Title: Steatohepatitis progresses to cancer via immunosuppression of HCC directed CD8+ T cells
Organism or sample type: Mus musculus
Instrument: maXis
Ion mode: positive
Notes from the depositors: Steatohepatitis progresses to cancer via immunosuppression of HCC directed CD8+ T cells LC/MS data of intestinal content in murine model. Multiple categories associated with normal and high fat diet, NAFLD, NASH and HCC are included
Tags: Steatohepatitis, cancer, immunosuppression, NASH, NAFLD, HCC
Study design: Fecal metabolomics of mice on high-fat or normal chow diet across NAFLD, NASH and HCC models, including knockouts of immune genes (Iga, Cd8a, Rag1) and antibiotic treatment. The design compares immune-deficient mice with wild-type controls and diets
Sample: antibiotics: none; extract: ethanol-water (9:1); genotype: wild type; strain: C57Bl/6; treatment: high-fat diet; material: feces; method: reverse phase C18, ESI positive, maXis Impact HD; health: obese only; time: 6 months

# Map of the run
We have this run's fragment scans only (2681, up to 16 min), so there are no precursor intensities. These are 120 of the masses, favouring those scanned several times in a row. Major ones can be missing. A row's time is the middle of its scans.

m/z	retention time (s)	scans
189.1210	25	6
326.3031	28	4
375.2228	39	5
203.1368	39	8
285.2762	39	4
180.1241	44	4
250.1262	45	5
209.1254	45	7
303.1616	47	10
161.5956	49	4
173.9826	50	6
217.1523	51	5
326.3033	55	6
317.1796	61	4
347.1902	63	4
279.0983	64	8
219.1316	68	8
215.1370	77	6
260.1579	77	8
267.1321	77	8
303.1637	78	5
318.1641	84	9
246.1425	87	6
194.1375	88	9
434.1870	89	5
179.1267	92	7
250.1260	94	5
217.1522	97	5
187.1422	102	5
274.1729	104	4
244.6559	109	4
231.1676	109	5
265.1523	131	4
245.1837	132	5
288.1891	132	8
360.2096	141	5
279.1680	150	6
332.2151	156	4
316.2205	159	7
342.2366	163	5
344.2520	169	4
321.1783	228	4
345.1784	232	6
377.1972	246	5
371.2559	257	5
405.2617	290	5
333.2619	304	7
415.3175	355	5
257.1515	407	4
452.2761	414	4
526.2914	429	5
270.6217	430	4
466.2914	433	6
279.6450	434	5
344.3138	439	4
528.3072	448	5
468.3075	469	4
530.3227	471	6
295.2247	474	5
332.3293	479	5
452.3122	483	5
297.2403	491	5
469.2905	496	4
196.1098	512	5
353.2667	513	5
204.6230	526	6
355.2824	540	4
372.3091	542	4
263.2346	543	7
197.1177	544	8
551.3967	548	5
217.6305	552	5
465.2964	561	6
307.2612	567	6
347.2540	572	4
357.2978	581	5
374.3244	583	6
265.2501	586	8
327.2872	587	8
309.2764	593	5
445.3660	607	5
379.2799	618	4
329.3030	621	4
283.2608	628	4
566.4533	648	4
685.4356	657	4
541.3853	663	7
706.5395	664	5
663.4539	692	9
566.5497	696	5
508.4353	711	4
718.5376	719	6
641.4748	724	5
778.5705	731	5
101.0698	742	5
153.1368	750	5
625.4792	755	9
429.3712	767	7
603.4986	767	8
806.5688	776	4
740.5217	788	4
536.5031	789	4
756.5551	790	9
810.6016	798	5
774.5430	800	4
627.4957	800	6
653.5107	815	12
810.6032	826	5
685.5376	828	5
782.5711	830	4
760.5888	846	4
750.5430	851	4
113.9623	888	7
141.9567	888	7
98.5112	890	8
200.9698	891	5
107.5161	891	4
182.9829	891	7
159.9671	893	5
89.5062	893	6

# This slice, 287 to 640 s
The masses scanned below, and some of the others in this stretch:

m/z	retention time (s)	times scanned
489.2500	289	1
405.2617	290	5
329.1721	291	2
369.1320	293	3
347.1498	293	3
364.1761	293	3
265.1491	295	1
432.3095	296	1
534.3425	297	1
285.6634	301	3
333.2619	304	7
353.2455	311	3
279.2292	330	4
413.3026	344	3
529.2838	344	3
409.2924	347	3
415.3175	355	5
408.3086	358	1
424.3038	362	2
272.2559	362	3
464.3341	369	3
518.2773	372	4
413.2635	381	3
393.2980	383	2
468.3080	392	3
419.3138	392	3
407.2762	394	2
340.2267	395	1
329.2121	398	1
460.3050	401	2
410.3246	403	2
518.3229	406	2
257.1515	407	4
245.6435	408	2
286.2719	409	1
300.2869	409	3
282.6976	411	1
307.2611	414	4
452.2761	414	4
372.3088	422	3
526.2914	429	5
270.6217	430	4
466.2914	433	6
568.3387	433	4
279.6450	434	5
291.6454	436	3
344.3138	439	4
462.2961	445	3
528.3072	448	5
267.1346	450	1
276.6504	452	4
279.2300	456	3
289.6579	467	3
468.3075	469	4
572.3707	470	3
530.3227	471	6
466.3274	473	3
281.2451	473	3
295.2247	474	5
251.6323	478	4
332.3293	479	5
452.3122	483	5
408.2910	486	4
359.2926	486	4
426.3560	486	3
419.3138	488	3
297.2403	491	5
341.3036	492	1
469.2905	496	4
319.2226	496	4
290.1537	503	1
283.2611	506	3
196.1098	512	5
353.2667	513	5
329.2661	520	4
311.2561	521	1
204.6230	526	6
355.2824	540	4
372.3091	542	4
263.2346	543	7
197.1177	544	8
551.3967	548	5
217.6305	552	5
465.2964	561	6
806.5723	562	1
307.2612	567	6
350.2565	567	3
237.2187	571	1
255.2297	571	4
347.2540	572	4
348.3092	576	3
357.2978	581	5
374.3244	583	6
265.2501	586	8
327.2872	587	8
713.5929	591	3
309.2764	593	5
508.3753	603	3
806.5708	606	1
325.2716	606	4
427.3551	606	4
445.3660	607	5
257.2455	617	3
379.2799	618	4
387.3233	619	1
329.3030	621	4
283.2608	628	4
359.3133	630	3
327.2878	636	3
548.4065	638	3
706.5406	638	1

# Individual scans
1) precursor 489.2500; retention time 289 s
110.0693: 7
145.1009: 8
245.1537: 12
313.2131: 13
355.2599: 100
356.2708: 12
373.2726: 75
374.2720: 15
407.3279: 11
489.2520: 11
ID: Ion C24H41O8S+, likely [M+H]+ of C24H40O8S; structure open. Confidence 0.95. Class: Steroids and steroid derivatives.
Fragment ions: 489.2520 C24H41O8S+ (precursor) | 373.2726 C21H41O3S+ loss of C3O5 | 355.2599 C21H39O2S+ loss of C3H2O6 | 313.2131 C21H29O2+ | 245.1537 C13H25O2S+ | 145.1009 C11H13+

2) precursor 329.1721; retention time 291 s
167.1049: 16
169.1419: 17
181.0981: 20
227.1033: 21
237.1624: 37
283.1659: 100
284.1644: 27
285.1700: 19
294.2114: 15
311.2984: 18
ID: Ion formula probably C20H25O4+. Confidence 0.83.
Fragment ions: 283.1659 C19H23O2+ loss of CH2O2 | 237.1624 C18H21+ loss of C2H4O4 | 227.1033 C15H15O2+ loss of C5H10O2 | 181.0981 C14H13+ loss of C6H12O4 | 167.1049 C10H15O2+ loss of C10H10O2

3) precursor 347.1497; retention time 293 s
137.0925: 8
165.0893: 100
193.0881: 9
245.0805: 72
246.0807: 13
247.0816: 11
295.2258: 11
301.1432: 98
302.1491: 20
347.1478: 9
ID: Ion C16H27O6S+, likely [M+H]+ of C16H26O6S; structure open. Confidence 0.80.
Fragment ions: 347.1478 C16H27O6S+ (precursor) | 301.1432 C15H25O4S+ loss of CH2O2 | 245.0805 C11H17O4S+ loss of C5H10O2 | 193.0881 C8H17O3S+ loss of C8H10O3 | 165.0893 C10H13O2+ loss of C6H14O4S

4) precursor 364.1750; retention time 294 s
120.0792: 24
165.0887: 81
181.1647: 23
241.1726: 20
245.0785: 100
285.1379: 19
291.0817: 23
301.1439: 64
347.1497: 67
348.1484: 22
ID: Comes out with scan 3, and the two masses fit one molecule, C16H26O6S, as [M+H]+ there and [M+NH4]+ here. From this scan alone: Ion formula probably C19H26NO6+.

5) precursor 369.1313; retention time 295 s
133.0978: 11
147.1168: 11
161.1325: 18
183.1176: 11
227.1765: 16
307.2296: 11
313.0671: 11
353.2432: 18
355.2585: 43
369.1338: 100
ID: Appears at about the same time as scan 3, and the two masses fit one molecule, C16H26O6S, as [M+H]+ there and [M+Na]+ here. That would make the ion C16H26NaO6S+.

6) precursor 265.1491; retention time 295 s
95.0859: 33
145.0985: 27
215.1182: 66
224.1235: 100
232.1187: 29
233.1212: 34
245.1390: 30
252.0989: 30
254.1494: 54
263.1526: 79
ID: Mass differences fit CH4O to 233.1212. Low-mass fragments fit 95.0859 C7H11+.

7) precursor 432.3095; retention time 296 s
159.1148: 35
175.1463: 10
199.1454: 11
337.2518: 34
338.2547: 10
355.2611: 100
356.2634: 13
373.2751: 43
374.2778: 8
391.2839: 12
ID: Ion formula probably C26H42NO4+. Confidence 0.78.
Fragment ions: 391.2839 C24H39O4+ loss of C2H3N | 355.2611 C24H35O2+ loss of C2H7NO2 | 337.2518 C24H33O+ | 199.1454 C15H19+ | 175.1463 C13H19+ | 159.1148 C12H15+

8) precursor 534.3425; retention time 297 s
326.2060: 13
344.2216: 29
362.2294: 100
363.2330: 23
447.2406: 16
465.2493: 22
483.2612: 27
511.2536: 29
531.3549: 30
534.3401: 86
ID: Tentative formulas, best first: C27H52NO7S+ 0.11.

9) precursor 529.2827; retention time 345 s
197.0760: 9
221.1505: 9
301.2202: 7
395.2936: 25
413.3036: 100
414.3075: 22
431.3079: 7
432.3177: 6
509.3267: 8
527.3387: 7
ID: The ion is C27H45O8S+. Confidence 0.94. Class: Steroids and steroid derivatives.
Fragment ions: 431.3079 C27H43O4+ loss of H2O4S | 413.3036 C24H45O3S+ loss of C3O5 | 221.1505 C14H21O2+

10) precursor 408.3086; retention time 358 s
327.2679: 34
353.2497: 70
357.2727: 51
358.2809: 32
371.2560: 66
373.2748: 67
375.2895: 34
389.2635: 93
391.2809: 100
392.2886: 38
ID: Ion formula probably C24H42NO4+.

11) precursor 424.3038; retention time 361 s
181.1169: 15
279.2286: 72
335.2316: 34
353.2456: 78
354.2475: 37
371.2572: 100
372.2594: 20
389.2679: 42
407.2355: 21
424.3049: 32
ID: The ion is C24H42NO5+. Confidence 0.99. Class: Steroids and steroid derivatives.
Fragment ions: 424.3049 C24H42NO5+ (precursor) | 389.2679 C24H37O4+ loss of H2O + NH3 | 371.2572 C24H35O3+ loss of 2 H2O + NH3 | 353.2456 C24H33O2+ | 335.2316 C24H31O+ | 279.2286 C18H31O2+ loss of C6H11NO3
Structure candidates for C24H38O5 [M+NH4]+, most likely first: 7-Ketodeoxycholic acid, CC(CCC(=O)O)C1CCC2C3C(=O)CC4CC(O)CCC4(C)C3CC(O)C12C 26% | 3-alpha-7-beta-12-keto, CC(CCC(=O)O)C1CCC2C3C(O)CC4CC(O)CCC4(C)C3CC(=O)C12C 14% | 3beta,7alpha,12alpha-Trihydroxychol-5-en-24-oic Acid, CC(CCC(=O)O)C1CCC2C3C(O)C=C4CC(O)CCC4(C)C3CC(O)C12C 7% | something else 53%

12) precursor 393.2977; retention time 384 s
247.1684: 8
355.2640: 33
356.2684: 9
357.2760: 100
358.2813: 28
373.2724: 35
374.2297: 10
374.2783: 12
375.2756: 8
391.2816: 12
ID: Ion C24H41O4+, likely [M+H]+ of C24H40O4; structure open. Confidence 0.91. Class: Steroids and steroid derivatives.
Fragment ions: 357.2760 C24H37O2+ loss of 2 H2O | 247.1684 C16H23O2+ loss of C8H18O2

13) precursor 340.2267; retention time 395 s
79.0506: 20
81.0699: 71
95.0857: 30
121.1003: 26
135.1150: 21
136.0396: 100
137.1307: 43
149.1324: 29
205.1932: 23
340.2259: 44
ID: Ion formula probably C19H34NO2S+. This scan alone may not settle the call. Confidence 0.88.
Fragment ions: 340.2259 C19H34NO2S+ (precursor) | 205.1932 C15H25+ loss of C4H9NO2S | 149.1324 C11H17+ loss of C8H17NO2S | 137.1307 C10H17+ | 136.0396 C7H6NO2+ | 135.1150 C10H15+ | 121.1003 C9H13+ | 95.0857 C7H11+ | 81.0699 C6H9+
Structure candidates for C19H33NO2S [M+H]+, most likely first: S-[(2E,6E)-farnesyl]-cysteine methyl ester, COC(=O)C(N)CSCC=C(C)CCC=C(C)CCC=C(C)C 26% | CC(C)=CCCC(C)=CCCC(C)=CCSCCC(N)C(=O)O 5% | something else 69%

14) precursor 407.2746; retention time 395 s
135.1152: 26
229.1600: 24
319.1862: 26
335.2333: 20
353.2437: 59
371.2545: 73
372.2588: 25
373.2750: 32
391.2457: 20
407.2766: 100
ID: Ion formula probably C24H39O5+. This scan alone may not settle the call. Confidence 0.89.
Fragment ions: 407.2766 C24H39O5+ (precursor) | 391.2457 C23H35O5+ loss of CH4 | 371.2545 C24H35O3+ loss of 2 H2O | 353.2437 C24H33O2+ loss of 3 H2O | 335.2333 C24H31O+ | 319.1862 C19H27O4+ loss of C5H12O | 135.1152 C10H15+

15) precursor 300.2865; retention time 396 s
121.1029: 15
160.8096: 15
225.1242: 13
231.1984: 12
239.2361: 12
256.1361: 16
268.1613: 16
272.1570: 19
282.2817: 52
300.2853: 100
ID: Ion formula probably C18H38NO2+. This scan alone may not settle the call.

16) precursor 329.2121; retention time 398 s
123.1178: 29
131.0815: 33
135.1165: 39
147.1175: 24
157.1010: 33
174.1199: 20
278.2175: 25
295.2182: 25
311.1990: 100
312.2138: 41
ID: Mass differences fit H2O to 311.1990. Low-mass fragments fit 135.1165 C10H15+.

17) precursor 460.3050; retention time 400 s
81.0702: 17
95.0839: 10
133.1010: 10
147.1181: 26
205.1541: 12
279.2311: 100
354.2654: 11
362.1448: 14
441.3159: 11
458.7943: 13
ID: Ion formula probably C27H42NO5+. Confidence 0.66.
Fragment ions: 279.2311 C18H31O2+ loss of C9H11NO3 | 133.1010 C10H13+ | 95.0839 C7H11+ | 81.0702 C6H9+

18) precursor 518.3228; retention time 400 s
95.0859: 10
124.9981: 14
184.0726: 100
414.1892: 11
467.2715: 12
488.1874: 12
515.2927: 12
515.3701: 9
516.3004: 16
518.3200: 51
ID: Ion formula probably C26H49NO7P+. Confidence 0.57. Class: Glycerophospholipids.
Fragment ions: 518.3200 C26H49NO7P+ (precursor) | 124.9981 C2H6O4P+ | 95.0859 C7H11+

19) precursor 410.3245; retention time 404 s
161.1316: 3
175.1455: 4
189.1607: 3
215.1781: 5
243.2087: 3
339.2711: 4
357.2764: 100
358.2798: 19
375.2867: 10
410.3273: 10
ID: [M+NH4]+ of C24H40O4; probably ChenoDeoxyCholic acid, CC(CCC(=O)O)C1CCC2C3C(O)CC4CC(O)CCC4(C)C3CCC12C or a near isomer. Confidence 0.83. Class: Steroids and steroid derivatives.
Fragment ions: 410.3273 C24H44NO4+ (precursor) | 375.2867 C24H39O3+ loss of H2O + NH3 | 357.2764 C24H37O2+ loss of 2 H2O + NH3 | 215.1781 C16H23+ | 175.1455 C13H19+

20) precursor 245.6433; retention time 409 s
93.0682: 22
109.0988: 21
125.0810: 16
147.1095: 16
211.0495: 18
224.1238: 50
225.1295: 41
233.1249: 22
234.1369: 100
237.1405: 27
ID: Not annotated.

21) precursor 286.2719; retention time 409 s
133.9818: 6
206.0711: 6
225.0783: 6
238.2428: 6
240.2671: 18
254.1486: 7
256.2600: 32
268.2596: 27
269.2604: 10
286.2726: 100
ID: Ion formula probably C17H36NO2+.

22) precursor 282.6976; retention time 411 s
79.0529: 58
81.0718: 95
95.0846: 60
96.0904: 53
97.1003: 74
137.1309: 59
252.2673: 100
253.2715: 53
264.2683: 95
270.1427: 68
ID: Not annotated.

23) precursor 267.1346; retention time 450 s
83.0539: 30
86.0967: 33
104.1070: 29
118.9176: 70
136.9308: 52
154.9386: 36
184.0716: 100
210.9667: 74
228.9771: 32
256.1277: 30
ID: Low-mass fragments fit 104.1070 C5H14NO+, 86.0967 C5H12N+.

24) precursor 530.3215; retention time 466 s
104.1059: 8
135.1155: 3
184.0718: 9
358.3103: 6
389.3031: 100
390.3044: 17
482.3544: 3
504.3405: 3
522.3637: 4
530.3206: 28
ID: The ion is C27H49NO7P+. Confidence 1.00. Class: Glycerophospholipids.
Fragment ions: 530.3206 C27H49NO7P+ (precursor) | 389.3031 C25H41O3+ loss of C2H8NO4P | 358.3103 C24H40NO+ loss of C3H9O6P | 184.0718 C5H15NO4P+ | 104.1059 C5H14NO+

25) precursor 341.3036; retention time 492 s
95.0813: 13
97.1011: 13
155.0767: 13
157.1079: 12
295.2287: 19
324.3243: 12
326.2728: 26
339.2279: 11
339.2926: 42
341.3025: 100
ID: Low-mass fragments fit 97.1011 C7H13+.

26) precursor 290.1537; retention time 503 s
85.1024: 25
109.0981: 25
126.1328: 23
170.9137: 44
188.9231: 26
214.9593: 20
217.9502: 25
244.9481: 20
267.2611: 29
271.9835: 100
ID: Not annotated.

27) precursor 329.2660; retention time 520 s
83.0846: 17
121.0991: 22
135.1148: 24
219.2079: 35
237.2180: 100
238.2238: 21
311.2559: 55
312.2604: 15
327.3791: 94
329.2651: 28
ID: Probably MG 16:1, C19H36O4, as [M+H]+. Confidence 0.77.
Fragment ions: 329.2651 C19H37O4+ (precursor) | 311.2559 C19H35O3+ loss of H2O | 237.2180 C16H29O+ loss of C3H8O3 | 219.2079 C16H27+ | 135.1148 C10H15+ | 121.0991 C9H13+ | 83.0846 C6H11+

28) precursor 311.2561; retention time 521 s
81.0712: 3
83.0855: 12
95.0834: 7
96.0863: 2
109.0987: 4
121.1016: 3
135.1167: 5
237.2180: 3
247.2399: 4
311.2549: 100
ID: Elutes with scan 27, and the two masses fit one molecule, C19H36O4, as [M+H]+ there and [M+H-H2O]+ here. That would make the ion C19H35O3+.
Fragment ions: 311.2549 C19H35O3+ (precursor) | 247.2399 C18H31+ loss of CH2O2 + H2O | 237.2180 C16H29O+ loss of C3H6O2 | 135.1167 C10H15+ loss of C9H20O3 | 109.0987 C8H13+ | 95.0834 C7H11+ | 83.0855 C6H11+

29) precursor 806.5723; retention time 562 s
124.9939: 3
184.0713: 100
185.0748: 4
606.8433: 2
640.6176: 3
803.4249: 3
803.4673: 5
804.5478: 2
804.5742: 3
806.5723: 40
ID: Probably PC 38:6, C46H80NO8P, as [M+H]+. Confidence 0.74.
Fragment ions: 184.0713 C5H15NO4P+

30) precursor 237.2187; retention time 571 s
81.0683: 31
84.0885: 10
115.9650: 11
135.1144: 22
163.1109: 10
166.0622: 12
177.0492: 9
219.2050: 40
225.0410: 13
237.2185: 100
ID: The ion is C16H29O+. This scan alone may not settle the call.

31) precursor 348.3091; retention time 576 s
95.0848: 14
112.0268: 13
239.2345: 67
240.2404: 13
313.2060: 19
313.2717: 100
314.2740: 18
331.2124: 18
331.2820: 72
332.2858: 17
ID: Level 3: C19H38O4 | [M+NH4]+ | MG 16:0 or isomer. Belongs to monoacylglycerol.
Fragment ions: 331.2820 C19H39O4+ loss of NH3 | 313.2717 C19H37O3+ loss of H2O + NH3 | 239.2345 C16H31O+ | 95.0848 C7H11+

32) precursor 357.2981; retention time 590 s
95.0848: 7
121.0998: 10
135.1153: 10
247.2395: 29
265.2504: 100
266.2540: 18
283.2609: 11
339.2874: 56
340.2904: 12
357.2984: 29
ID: MG 18:1, C21H40O4, [M+H]+ (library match). Belongs to monoacylglycerol.
Fragment ions: 357.2984 C21H41O4+ (precursor) | 339.2874 C21H39O3+ loss of H2O | 283.2609 C18H35O2+ loss of C3H6O2 | 265.2504 C18H33O+ loss of C3H8O3 | 247.2395 C18H31+ | 135.1153 C10H15+ | 121.0998 C9H13+ | 95.0848 C7H11+

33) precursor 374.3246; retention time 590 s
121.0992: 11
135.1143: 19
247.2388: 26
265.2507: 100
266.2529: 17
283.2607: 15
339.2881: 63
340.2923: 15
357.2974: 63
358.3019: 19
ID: Elutes with scan 32, and the two masses fit one molecule, C21H40O4, as [M+H]+ there and [M+NH4]+ here. [M+NH4]+ of MG 18:1, C21H40O4. Confidence 0.93.
Fragment ions: 357.2974 C21H41O4+ loss of NH3 | 339.2881 C21H39O3+ loss of H2O + NH3 | 283.2607 C18H35O2+ loss of C3H9NO2 | 265.2507 C18H33O+ | 247.2388 C18H31+ | 135.1143 C10H15+ | 121.0992 C9H13+

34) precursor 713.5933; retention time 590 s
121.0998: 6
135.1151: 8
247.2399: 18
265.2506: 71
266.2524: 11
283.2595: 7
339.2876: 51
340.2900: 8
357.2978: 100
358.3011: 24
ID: The ion is C42H81O8+. Confidence 0.99. Class: Glycerolipids.
Fragment ions: 357.2978 C21H41O4+ | 339.2876 C21H39O3+ | 283.2595 C18H35O2+ | 265.2506 C18H33O+ | 247.2399 C18H31+ | 135.1151 C10H15+ | 121.0998 C9H13+

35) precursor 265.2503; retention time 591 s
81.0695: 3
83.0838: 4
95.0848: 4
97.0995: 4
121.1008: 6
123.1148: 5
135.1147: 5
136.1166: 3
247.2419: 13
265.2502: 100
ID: The ion is C18H33O+. Confidence 1.00. Class: Fatty Acyls. Possibly formed in the source.
Fragment ions: 265.2502 C18H33O+ (precursor) | 247.2419 C18H31+ loss of H2O | 135.1147 C10H15+ loss of C8H18O | 123.1148 C9H15+ loss of C9H18O | 121.1008 C9H13+ loss of C9H20O | 97.0995 C7H13+ loss of C11H20O | 95.0848 C7H11+ loss of C11H22O | 83.0838 C6H11+ loss of C12H22O | 81.0695 C6H9+ loss of C12H24O

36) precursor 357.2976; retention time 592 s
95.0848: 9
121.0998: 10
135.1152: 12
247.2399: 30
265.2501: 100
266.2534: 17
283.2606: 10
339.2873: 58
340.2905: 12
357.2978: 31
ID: MG 18:1, C21H40O4, [M+H]+ (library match). Class: monoacylglycerol.
Fragment ions: 357.2978 C21H41O4+ (precursor) | 339.2873 C21H39O3+ loss of H2O | 283.2606 C18H35O2+ loss of C3H6O2 | 265.2501 C18H33O+ loss of C3H8O3 | 247.2399 C18H31+ | 135.1152 C10H15+ | 121.0998 C9H13+ | 95.0848 C7H11+

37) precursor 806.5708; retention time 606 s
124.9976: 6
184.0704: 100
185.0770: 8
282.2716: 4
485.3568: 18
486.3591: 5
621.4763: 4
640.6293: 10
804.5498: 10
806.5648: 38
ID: Ion C46H81NO8P+, likely [M+H]+ of C46H80NO8P; structure open. Confidence 0.85. Class: Glycerophospholipids.
Fragment ions: 806.5648 C46H81NO8P+ (precursor) | 184.0704 C5H15NO4P+ | 124.9976 C2H6O4P+

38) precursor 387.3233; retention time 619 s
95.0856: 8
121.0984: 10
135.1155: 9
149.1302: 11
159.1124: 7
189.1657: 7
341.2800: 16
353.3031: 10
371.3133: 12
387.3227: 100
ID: The ion is C26H43O2+. Confidence 0.96. Class: Steroids and steroid derivatives.
Fragment ions: 387.3227 C26H43O2+ (precursor) | 341.2800 C24H37O+ loss of C2H6O | 149.1302 C11H17+ | 135.1155 C10H15+ | 121.0984 C9H13+ | 95.0856 C7H11+
Structure candidates, most likely first: CCOC(=O)CCC(C)C1CCC2C3CCC4CC(O)CCC4(C)C3CCC12C as [M+H-H2O]+ 24% | CCOC(=O)CCC(C)C1CCC2C3CC=C4CCCCC4(C)C3CCC12C as [M+H]+ 5% | something else 71%

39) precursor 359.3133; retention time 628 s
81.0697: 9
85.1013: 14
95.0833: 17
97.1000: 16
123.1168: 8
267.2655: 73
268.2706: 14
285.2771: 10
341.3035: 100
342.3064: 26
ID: [M+H]+ of C21H42O4. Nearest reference: MG 18:0; the fit is partial. Branching and the place of the chain on the backbone are not determined. Class: monoacylglycerol.
Fragment ions: 341.3035 C21H41O3+ loss of H2O | 285.2771 C18H37O2+ loss of C3H6O2 | 267.2655 C18H35O+ loss of C3H8O3 | 123.1168 C9H15+ | 97.1000 C7H13+ | 95.0833 C7H11+ | 85.1013 C6H13+ | 81.0697 C6H9+

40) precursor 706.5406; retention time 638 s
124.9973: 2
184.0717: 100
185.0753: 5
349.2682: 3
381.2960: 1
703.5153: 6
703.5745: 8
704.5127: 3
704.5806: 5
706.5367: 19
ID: Ion C38H77NO8P+, likely [M+H]+ of C38H76NO8P; structure open. Confidence 1.00. Class: Glycerophospholipids.
Fragment ions: 706.5367 C38H77NO8P+ (precursor) | 184.0717 C5H15NO4P+

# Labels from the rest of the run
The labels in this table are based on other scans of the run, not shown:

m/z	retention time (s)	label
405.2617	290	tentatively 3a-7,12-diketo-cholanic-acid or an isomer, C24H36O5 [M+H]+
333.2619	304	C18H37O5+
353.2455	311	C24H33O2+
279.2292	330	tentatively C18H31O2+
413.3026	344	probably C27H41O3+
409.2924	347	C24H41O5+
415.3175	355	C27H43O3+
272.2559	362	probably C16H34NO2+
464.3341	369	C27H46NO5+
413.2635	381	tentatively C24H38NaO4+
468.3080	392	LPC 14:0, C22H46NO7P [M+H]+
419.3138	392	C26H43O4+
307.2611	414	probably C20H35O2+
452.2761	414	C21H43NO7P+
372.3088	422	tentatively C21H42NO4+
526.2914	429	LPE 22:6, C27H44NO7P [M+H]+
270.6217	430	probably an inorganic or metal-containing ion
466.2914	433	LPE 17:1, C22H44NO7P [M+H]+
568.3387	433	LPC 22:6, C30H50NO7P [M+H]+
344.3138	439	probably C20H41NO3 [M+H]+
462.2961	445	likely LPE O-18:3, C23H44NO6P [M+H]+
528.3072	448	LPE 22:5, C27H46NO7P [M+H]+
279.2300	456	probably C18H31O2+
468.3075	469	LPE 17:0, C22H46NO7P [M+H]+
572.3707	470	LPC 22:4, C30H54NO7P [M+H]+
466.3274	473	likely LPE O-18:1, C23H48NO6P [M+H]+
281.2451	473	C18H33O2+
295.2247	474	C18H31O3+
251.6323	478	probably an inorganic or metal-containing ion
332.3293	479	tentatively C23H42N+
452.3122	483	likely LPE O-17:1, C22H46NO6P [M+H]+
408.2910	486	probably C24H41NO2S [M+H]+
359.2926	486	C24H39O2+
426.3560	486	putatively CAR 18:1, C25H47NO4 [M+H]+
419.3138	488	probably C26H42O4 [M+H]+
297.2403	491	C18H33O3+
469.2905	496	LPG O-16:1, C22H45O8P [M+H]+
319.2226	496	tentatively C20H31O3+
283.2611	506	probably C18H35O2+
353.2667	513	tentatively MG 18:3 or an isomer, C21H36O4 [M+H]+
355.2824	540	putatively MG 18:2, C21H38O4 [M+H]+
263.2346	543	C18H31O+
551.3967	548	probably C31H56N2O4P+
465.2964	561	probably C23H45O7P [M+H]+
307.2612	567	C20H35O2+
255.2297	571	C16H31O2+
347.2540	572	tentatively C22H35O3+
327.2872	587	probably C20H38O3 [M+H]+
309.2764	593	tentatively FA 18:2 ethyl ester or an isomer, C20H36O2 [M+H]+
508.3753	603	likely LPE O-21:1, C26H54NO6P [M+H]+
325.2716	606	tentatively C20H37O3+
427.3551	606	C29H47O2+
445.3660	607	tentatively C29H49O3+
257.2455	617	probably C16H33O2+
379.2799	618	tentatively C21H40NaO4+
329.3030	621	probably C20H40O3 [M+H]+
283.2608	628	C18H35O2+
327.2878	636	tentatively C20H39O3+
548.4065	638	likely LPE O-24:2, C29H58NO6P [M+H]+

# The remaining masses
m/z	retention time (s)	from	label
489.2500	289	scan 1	probably C24H40O8S [M+H]+
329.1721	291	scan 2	tentatively C20H25O4+
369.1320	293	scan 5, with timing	probably [M+Na]+ of the molecule that gives 347.1498 (C16H26O6S)
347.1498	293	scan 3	probably C16H26O6S [M+H]+
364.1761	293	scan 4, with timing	tentatively C19H26NO6+, though it may just be [M+NH4]+ of the molecule that gives 347.1498 (C16H26O6S)
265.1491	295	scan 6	unassigned
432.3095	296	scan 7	tentatively C26H42NO4+
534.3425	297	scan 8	unassigned
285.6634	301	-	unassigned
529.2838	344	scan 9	C27H45O8S+
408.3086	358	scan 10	tentatively C24H42NO4+
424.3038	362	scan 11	C24H42NO5+
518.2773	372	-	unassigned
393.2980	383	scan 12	probably C24H40O4 [M+H]+
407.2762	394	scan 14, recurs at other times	tentatively C24H39O5+ (perhaps background, or a peak's tail)
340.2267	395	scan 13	tentatively C19H34NO2S+
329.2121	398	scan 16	unassigned
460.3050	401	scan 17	tentatively C27H42NO5+
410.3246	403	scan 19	likely ChenoDeoxyCholic acid or an isomer, C24H40O4 [M+NH4]+
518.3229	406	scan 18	tentatively C26H49NO7P+
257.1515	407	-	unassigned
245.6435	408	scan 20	unassigned
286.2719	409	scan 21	tentatively C17H36NO2+
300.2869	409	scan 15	tentatively C18H38NO2+
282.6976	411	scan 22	unassigned
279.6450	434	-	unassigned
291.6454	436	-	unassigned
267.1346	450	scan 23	unassigned
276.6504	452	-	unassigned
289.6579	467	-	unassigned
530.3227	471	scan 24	C27H49NO7P+
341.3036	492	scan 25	unassigned
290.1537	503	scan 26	unassigned
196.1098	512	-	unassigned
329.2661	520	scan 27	likely MG 16:1, C19H36O4 [M+H]+
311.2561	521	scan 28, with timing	probably [M+H-H2O]+ of the molecule that gives 329.2661 (likely MG 16:1)
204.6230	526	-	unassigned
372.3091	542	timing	probably [M+NH4]+ of the molecule that gives 355.2824 (putatively MG 18:2)
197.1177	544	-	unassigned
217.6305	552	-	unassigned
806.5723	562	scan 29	likely PC 38:6, C46H80NO8P [M+H]+
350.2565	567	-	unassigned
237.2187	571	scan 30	probably C16H29O+
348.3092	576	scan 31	tentatively MG 16:0 or an isomer, C19H38O4 [M+NH4]+
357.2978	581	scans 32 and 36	putatively MG 18:1, C21H40O4 [M+H]+
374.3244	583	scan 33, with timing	probably [M+NH4]+ of the molecule that gives 357.2978 (putatively MG 18:1)
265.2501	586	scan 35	C18H33O+
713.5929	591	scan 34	C42H81O8+
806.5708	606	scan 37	probably C46H80NO8P [M+H]+
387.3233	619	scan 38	C26H43O2+
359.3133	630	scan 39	tentatively MG 18:0 or an isomer, C21H42O4 [M+H]+
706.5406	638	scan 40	probably C38H76NO8P [M+H]+

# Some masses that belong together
- At 293 s, 2 masses probably come from one molecule, C16H26O6S: 347.1498 [M+H]+ and 369.1320 [M+Na]+.
- At 520 s, 2 masses probably come from one molecule, likely MG 16:1 (C19H36O4): 329.2661 [M+H]+ and 311.2561 [M+H-H2O]+.
- At 540 s, 2 masses probably come from one molecule, putatively MG 18:2 (C21H38O4): 355.2824 [M+H]+ and 372.3091 [M+NH4]+.
- At 581 s, 2 masses probably come from one molecule, putatively MG 18:1 (C21H40O4): 357.2978 [M+H]+ and 374.3244 [M+NH4]+.